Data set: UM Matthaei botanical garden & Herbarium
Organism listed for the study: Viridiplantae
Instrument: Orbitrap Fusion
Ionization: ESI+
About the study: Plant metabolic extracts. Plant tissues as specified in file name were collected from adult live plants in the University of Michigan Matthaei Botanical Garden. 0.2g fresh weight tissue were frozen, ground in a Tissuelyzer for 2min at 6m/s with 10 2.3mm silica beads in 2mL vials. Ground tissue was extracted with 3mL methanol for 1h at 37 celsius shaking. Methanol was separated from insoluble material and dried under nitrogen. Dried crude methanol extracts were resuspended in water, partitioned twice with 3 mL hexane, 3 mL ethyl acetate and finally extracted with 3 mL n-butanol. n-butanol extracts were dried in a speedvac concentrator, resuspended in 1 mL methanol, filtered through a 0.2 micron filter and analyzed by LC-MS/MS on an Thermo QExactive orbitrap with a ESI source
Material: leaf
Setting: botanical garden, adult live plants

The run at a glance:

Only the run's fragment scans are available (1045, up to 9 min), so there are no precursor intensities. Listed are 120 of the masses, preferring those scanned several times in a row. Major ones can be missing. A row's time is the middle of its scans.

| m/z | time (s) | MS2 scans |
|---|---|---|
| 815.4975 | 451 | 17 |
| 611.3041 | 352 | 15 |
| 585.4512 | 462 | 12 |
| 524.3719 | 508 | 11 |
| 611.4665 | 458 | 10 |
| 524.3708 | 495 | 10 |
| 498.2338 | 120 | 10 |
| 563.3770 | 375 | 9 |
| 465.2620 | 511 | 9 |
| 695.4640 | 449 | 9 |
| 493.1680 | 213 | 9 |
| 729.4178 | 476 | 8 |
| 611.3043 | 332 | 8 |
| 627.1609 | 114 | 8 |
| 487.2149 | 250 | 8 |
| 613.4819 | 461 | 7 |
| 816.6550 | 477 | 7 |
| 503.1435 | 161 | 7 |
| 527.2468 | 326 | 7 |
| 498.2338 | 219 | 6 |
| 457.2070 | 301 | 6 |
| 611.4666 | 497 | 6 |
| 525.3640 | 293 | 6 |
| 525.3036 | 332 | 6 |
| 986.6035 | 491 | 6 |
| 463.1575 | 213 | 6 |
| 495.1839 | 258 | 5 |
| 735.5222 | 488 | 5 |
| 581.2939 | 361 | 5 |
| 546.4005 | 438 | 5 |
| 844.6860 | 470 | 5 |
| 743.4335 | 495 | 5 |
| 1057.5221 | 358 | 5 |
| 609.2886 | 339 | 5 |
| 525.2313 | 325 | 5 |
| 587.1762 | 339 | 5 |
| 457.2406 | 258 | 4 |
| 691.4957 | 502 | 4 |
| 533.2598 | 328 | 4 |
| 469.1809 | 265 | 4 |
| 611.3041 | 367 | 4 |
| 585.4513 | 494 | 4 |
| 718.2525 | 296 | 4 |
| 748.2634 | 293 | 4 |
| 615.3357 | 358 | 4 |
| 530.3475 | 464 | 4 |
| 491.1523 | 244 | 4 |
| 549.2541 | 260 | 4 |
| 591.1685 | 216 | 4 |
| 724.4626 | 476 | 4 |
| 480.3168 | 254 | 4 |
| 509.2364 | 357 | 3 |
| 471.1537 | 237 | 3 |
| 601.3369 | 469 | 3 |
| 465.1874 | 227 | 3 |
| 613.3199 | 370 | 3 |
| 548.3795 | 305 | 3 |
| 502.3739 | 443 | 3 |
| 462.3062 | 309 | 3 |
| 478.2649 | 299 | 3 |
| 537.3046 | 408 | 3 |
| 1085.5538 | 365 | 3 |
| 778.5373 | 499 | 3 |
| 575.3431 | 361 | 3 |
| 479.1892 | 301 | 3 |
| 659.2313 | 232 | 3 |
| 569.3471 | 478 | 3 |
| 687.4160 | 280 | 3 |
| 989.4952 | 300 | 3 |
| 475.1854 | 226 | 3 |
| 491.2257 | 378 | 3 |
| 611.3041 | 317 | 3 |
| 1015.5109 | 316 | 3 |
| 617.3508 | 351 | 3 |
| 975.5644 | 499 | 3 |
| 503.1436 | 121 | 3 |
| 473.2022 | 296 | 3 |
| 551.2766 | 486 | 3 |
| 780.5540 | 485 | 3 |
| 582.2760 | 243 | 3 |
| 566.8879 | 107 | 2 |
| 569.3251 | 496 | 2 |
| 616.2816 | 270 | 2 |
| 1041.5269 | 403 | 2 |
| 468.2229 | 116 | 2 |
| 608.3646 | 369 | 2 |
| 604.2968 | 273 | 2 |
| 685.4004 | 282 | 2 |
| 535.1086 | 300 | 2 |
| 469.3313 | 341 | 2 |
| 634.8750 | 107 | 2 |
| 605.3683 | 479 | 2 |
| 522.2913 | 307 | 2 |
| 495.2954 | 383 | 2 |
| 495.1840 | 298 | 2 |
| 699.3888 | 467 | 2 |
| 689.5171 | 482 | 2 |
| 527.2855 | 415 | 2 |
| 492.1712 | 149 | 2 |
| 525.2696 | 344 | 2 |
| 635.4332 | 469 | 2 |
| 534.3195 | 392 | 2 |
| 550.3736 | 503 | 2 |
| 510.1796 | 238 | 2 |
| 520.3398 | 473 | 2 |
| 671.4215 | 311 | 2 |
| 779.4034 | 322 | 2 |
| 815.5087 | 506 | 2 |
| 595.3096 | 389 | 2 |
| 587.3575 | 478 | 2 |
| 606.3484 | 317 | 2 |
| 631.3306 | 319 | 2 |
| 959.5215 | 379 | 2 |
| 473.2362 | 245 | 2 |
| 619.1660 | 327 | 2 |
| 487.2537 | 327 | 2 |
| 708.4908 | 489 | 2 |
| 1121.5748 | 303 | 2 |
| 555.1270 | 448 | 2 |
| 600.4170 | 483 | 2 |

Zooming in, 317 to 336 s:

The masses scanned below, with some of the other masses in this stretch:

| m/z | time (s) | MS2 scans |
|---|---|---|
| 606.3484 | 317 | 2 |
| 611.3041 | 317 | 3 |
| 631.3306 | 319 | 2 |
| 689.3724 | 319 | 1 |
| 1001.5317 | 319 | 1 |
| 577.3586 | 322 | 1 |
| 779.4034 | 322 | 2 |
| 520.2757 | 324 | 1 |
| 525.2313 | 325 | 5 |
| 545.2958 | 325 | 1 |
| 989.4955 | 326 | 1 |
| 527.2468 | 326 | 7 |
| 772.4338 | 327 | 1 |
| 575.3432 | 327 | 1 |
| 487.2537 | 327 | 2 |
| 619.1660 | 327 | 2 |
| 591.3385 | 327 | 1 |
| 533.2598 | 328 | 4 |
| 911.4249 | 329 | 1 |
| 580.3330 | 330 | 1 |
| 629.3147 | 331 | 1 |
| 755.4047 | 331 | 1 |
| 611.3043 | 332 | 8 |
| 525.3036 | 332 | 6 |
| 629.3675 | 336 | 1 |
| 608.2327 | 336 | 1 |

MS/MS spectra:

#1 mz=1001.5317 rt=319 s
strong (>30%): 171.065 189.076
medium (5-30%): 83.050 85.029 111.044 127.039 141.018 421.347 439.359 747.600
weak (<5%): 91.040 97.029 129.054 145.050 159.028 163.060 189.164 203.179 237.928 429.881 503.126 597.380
Likely formula C50H80O20 ([M+H]+, ion C50H81O20+). Estimated probability 0.96.
Peak assignments:
- m/z 83.050 C5H7O+
- m/z 85.029 C4H5O2+
- m/z 111.044 C6H7O2+
- m/z 127.039 C6H7O3+
- m/z 129.054 C6H9O3+
- m/z 171.065 C8H11O4+
- m/z 189.076 C8H13O5+
- m/z 421.347 C30H45O+
- m/z 439.359 C30H47O2+

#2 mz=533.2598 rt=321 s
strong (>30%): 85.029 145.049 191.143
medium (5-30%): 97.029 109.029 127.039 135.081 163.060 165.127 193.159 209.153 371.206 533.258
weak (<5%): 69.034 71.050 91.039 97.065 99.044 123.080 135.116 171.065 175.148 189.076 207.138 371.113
The ion is C25H41O12+. Estimated probability 0.98.
Peak assignments:
- m/z 69.034 C4H5O+
- m/z 85.029 C4H5O2+
- m/z 91.039 C3H7O3+
- m/z 97.029 C5H5O2+
- m/z 109.029 C6H5O2+
- m/z 127.039 C6H7O3+
- m/z 135.081 C9H11O+
- m/z 145.049 C6H9O4+
- m/z 163.060 C6H11O5+
- m/z 165.127 C11H17O+
- m/z 175.148 C13H19+
- m/z 191.143 C13H19O+
- m/z 193.159 C13H21O+
- m/z 209.153 C13H21O2+
- m/z 533.258 C25H41O12+ (precursor)

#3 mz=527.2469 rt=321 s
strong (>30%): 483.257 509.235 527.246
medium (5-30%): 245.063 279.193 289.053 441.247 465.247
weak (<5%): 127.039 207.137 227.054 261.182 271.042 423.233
Likely formula C24H40O11 ([M+Na]+, ion C24H40NaO11+). Estimated probability 0.74.
Peak assignments:
- m/z 207.137 C11H20NaO2+
- m/z 245.063 C8H14NaO7+
- m/z 279.193 C15H28NaO3+
- m/z 289.053 C9H14NaO9+
- m/z 441.247 C21H38NaO8+ (C3H2O3 lost)
- m/z 465.247 C23H38NaO8+ (CH2O3 lost)
- m/z 483.257 C23H40NaO9+ (CO2 lost)
- m/z 509.235 C24H38NaO10+ (H2O lost)
- m/z 527.246 C24H40NaO11+ (precursor)

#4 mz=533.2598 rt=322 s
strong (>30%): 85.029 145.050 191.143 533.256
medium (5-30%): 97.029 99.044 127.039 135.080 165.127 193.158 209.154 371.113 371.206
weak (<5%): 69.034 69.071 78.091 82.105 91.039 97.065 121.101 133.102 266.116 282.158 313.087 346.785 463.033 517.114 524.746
The ion is C25H41O12+. Estimated probability 0.98.
Peak assignments:
- m/z 69.034 C4H5O+
- m/z 85.029 C4H5O2+
- m/z 91.039 C3H7O3+
- m/z 97.029 C5H5O2+
- m/z 97.065 C6H9O+
- m/z 99.044 C5H7O2+
- m/z 121.101 C9H13+
- m/z 127.039 C6H7O3+
- m/z 133.102 C10H13+
- m/z 135.080 C9H11O+
- m/z 145.050 C6H9O4+
- m/z 165.127 C11H17O+
- m/z 191.143 C13H19O+
- m/z 209.154 C13H21O2+
- m/z 533.256 C25H41O12+ (precursor)

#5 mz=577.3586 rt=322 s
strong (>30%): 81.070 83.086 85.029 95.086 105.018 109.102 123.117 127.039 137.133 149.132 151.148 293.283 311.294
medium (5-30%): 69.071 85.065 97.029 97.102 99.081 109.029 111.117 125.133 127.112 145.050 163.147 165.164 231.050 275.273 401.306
Low-mass fragments fit 165.164 C12H21+, 151.148 C11H19+, 137.133 C10H17+, 125.133 C9H17+, 123.117 C9H15+, 111.117 C8H15+, 109.102 C8H13+, 105.018 C3H5O4+, 99.081 C6H11O+, 97.102 C7H13+, 97.029 C5H5O2+, 95.086 C7H11+, 85.065 C5H9O+, 85.029 C4H5O2+, 83.086 C6H11+, 81.070 C6H9+, 69.071 C5H9+.

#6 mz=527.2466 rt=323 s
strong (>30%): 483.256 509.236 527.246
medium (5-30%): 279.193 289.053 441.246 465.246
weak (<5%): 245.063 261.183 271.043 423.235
Likely formula C24H40O11 ([M+Na]+, ion C24H40NaO11+). Estimated probability 0.74.
Peak assignments:
- m/z 245.063 C8H14NaO7+
- m/z 261.183 C15H26NaO2+
- m/z 279.193 C15H28NaO3+
- m/z 423.235 C21H36NaO7+ (C3H4O4 lost)
- m/z 441.246 C21H38NaO8+ (C3H2O3 lost)
- m/z 465.246 C23H38NaO8+ (CH2O3 lost)
- m/z 483.256 C23H40NaO9+ (CO2 lost)
- m/z 509.236 C24H38NaO10+ (H2O lost)
- m/z 527.246 C24H40NaO11+ (precursor)

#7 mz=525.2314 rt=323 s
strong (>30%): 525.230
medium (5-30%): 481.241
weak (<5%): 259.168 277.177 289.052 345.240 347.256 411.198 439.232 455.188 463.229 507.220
Likely formula C24H38O11 ([M+Na]+, ion C24H38NaO11+). Estimated probability 0.90.
Peak assignments:
- m/z 347.256 C20H36NaO3+ (C4H2O8 lost)
- m/z 439.232 C21H36NaO8+ (C3H2O3 lost)
- m/z 481.241 C23H38NaO9+ (CO2 lost)
- m/z 507.220 C24H36NaO10+ (H2O lost)
- m/z 525.230 C24H38NaO11+ (precursor)

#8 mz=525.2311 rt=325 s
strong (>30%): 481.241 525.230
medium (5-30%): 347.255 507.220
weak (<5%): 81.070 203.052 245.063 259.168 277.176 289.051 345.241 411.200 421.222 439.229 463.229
Likely formula C24H38O11 ([M+Na]+, ion C24H38NaO11+). Estimated probability 0.88.
Peak assignments:
- m/z 345.241 C20H34NaO3+ (C4H4O8 lost)
- m/z 411.200 C19H32NaO8+ (C5H6O3 lost)
- m/z 481.241 C23H38NaO9+ (CO2 lost)
- m/z 507.220 C24H36NaO10+ (H2O lost)
- m/z 525.230 C24H38NaO11+ (precursor)

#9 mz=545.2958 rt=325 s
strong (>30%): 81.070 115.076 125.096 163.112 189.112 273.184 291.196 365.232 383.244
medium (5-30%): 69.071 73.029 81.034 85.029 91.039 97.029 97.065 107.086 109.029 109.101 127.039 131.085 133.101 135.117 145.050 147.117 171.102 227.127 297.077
Ion formula probably C27H45O11+. Estimated probability 0.69.
Peak assignments:
- m/z 69.071 C5H9+
- m/z 73.029 C3H5O2+
- m/z 81.034 C5H5O+
- m/z 81.070 C6H9+
- m/z 85.029 C4H5O2+
- m/z 91.039 C3H7O3+
- m/z 97.029 C5H5O2+
- m/z 97.065 C6H9O+
- m/z 107.086 C8H11+
- m/z 109.029 C6H5O2+
- m/z 109.101 C8H13+
- m/z 115.076 C6H11O2+
- m/z 125.096 C8H13O+
- m/z 127.039 C6H7O3+
- m/z 131.085 C10H11+
- m/z 133.101 C10H13+
- m/z 135.117 C10H15+
- m/z 145.050 C6H9O4+
- m/z 147.117 C11H15+
- m/z 163.112 C11H15O+
- m/z 171.102 C9H15O3+
- m/z 189.112 C9H17O4+
- m/z 291.196 C18H27O3+
- m/z 297.077 C17H13O5+
- m/z 383.244 C21H35O6+ (C6H10O5 lost)

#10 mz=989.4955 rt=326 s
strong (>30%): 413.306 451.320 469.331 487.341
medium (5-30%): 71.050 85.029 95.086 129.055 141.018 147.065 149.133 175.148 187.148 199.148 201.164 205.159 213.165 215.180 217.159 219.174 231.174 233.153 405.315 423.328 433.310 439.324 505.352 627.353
The ion is C48H77O21+. Estimated probability 0.99. Likely class: Prenol lipids.
Peak assignments:
- m/z 71.050 C4H7O+
- m/z 85.029 C4H5O2+
- m/z 95.086 C7H11+
- m/z 129.055 C6H9O3+
- m/z 141.018 C6H5O4+
- m/z 147.065 C6H11O4+
- m/z 149.133 C11H17+
- m/z 187.148 C14H19+
- m/z 199.148 C15H19+
- m/z 201.164 C15H21+
- m/z 205.159 C14H21O+
- m/z 213.165 C16H21+
- m/z 215.180 C16H23+
- m/z 217.159 C15H21O+
- m/z 231.174 C16H23O+
- m/z 233.153 C15H21O2+
- m/z 405.315 C29H41O+
- m/z 413.306 C27H41O3+
- m/z 423.328 C29H43O2+
- m/z 439.324 C29H43O3+
- m/z 469.331 C30H45O4+
- m/z 505.352 C30H49O6+
- m/z 627.353 C36H51O9+

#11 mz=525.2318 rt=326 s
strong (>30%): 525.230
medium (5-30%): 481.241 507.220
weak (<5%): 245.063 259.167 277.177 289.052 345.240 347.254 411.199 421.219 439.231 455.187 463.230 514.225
Likely formula C24H38O11 ([M+Na]+, ion C24H38NaO11+). Estimated probability 0.90.
Peak assignments:
- m/z 245.063 C8H14NaO7+
- m/z 439.231 C21H36NaO8+ (C3H2O3 lost)
- m/z 481.241 C23H38NaO9+ (CO2 lost)
- m/z 507.220 C24H36NaO10+ (H2O lost)
- m/z 525.230 C24H38NaO11+ (precursor)

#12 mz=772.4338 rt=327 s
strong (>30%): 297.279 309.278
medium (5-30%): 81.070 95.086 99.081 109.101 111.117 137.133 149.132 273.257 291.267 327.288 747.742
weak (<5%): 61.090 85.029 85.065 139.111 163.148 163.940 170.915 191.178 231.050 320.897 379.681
Low-mass fragments fit 149.132 C11H17+, 137.133 C10H17+, 111.117 C8H15+, 109.101 C8H13+, 95.086 C7H11+, 81.070 C6H9+.

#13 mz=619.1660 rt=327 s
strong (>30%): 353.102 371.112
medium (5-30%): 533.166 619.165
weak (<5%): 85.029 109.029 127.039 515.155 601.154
The ion is C29H31O15+. Estimated probability 0.95.
Peak assignments:
- m/z 353.102 C20H17O6+
- m/z 371.112 C20H19O7+
- m/z 515.155 C26H27O11+ (C3H4O4 lost)
- m/z 533.166 C26H29O12+ (C3H2O3 lost)
- m/z 619.165 C29H31O15+ (precursor)

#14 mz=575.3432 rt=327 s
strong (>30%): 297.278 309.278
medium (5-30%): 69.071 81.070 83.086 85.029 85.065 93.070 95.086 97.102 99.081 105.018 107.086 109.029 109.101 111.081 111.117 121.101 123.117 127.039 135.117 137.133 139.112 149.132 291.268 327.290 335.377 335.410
Likely formula C29H50O11 ([M+H]+, ion C29H51O11+). Estimated probability 0.83. Likely class: Prenol lipids.
Peak assignments:
- m/z 69.071 C5H9+
- m/z 81.070 C6H9+
- m/z 83.086 C6H11+
- m/z 85.029 C4H5O2+
- m/z 85.065 C5H9O+
- m/z 93.070 C7H9+
- m/z 95.086 C7H11+
- m/z 97.102 C7H13+
- m/z 99.081 C6H11O+
- m/z 105.018 C3H5O4+
- m/z 107.086 C8H11+
- m/z 109.029 C6H5O2+
- m/z 109.101 C8H13+
- m/z 111.081 C7H11O+
- m/z 111.117 C8H15+
- m/z 121.101 C9H13+
- m/z 123.117 C9H15+
- m/z 127.039 C6H7O3+
- m/z 135.117 C10H15+
- m/z 137.133 C10H17+
- m/z 139.112 C9H15O+
- m/z 149.132 C11H17+
- m/z 291.268 C20H35O+
- m/z 327.290 C20H39O3+

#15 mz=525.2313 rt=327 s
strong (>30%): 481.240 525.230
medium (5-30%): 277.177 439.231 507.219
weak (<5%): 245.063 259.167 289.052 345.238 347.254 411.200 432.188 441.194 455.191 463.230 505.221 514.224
Likely formula C24H38O11 ([M+Na]+, ion C24H38NaO11+). This scan alone may not settle the call. Estimated probability 0.91.
Peak assignments:
- m/z 259.167 C15H24NaO2+
- m/z 411.200 C19H32NaO8+ (C5H6O3 lost)
- m/z 439.231 C21H36NaO8+ (C3H2O3 lost)
- m/z 481.240 C23H38NaO9+ (CO2 lost)
- m/z 525.230 C24H38NaO11+ (precursor)

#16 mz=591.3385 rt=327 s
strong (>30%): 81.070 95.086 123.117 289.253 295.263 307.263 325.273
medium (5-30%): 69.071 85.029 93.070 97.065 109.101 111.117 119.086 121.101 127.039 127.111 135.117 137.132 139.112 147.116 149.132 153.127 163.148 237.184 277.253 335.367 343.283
Low-mass fragments fit 163.148 C12H19+, 149.132 C11H17+, 137.132 C10H17+, 135.117 C10H15+, 123.117 C9H15+, 121.101 C9H13+, 119.086 C9H11+, 111.117 C8H15+, 109.101 C8H13+, 95.086 C7H11+, 93.070 C7H9+, 85.029 C4H5O2+, 81.070 C6H9+, 69.071 C5H9+.

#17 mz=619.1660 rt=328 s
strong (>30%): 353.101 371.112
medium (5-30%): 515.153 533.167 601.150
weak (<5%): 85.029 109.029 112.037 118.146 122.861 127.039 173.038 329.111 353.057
The ion is C29H31O15+. Estimated probability 0.95.
Peak assignments:
- m/z 85.029 C4H5O2+
- m/z 127.039 C6H7O3+
- m/z 371.112 C20H19O7+
- m/z 533.167 C26H29O12+ (C3H2O3 lost)

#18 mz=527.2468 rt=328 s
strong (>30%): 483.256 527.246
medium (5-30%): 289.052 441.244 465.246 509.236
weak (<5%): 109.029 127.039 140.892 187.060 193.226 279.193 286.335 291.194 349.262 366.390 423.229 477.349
Likely formula C24H40O11 ([M+Na]+, ion C24H40NaO11+).

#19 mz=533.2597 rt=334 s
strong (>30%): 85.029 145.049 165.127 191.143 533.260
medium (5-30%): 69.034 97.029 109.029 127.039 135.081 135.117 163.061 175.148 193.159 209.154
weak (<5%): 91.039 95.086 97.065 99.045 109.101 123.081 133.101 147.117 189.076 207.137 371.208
The ion is C25H41O12+. Estimated probability 0.98.
Peak assignments:
- m/z 69.034 C4H5O+
- m/z 85.029 C4H5O2+
- m/z 97.029 C5H5O2+
- m/z 109.029 C6H5O2+
- m/z 127.039 C6H7O3+
- m/z 135.081 C9H11O+
- m/z 135.117 C10H15+
- m/z 145.049 C6H9O4+
- m/z 163.061 C6H11O5+
- m/z 165.127 C11H17O+
- m/z 175.148 C13H19+
- m/z 191.143 C13H19O+
- m/z 193.159 C13H21O+
- m/z 209.154 C13H21O2+
- m/z 533.260 C25H41O12+ (precursor)

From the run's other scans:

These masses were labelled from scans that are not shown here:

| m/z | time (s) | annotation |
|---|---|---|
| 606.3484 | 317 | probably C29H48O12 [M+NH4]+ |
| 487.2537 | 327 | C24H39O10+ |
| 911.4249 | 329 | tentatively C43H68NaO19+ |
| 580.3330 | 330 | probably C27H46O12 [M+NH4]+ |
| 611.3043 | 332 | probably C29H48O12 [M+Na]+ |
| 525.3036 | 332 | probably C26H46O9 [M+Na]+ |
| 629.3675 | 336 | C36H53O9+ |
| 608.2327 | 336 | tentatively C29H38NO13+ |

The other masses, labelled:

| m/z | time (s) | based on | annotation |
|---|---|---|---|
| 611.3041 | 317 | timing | probably [M+Na]+ of the molecule that gives 606.3484 (C29H48O12) |
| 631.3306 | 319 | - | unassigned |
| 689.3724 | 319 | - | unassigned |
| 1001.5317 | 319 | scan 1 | probably C50H80O20 [M+H]+ |
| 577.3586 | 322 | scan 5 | unassigned |
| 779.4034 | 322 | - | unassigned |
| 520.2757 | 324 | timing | probably [M+NH4]+ of the molecule that gives 525.2313 (C24H38O11) |
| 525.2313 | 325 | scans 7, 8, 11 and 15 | probably C24H38O11 [M+Na]+ |
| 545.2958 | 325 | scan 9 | tentatively C27H45O11+ |
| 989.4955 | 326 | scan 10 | C48H77O21+ |
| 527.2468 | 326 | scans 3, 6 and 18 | probably C24H40O11 [M+Na]+ |
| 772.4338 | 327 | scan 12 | unassigned |
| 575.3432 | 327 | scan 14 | probably C29H50O11 [M+H]+ |
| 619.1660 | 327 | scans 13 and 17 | C29H31O15+ |
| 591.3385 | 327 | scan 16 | unassigned |
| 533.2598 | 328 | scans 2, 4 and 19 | C25H41O12+ |
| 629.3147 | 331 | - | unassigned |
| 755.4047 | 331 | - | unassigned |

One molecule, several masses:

- At 317 s, 2 masses probably come from one molecule, C29H48O12: 606.3484 [M+NH4]+ and 611.3041 [M+Na]+.
- At 325 s, 2 masses probably come from one molecule, C24H38O11: 525.2313 [M+Na]+ and 520.2757 [M+NH4]+.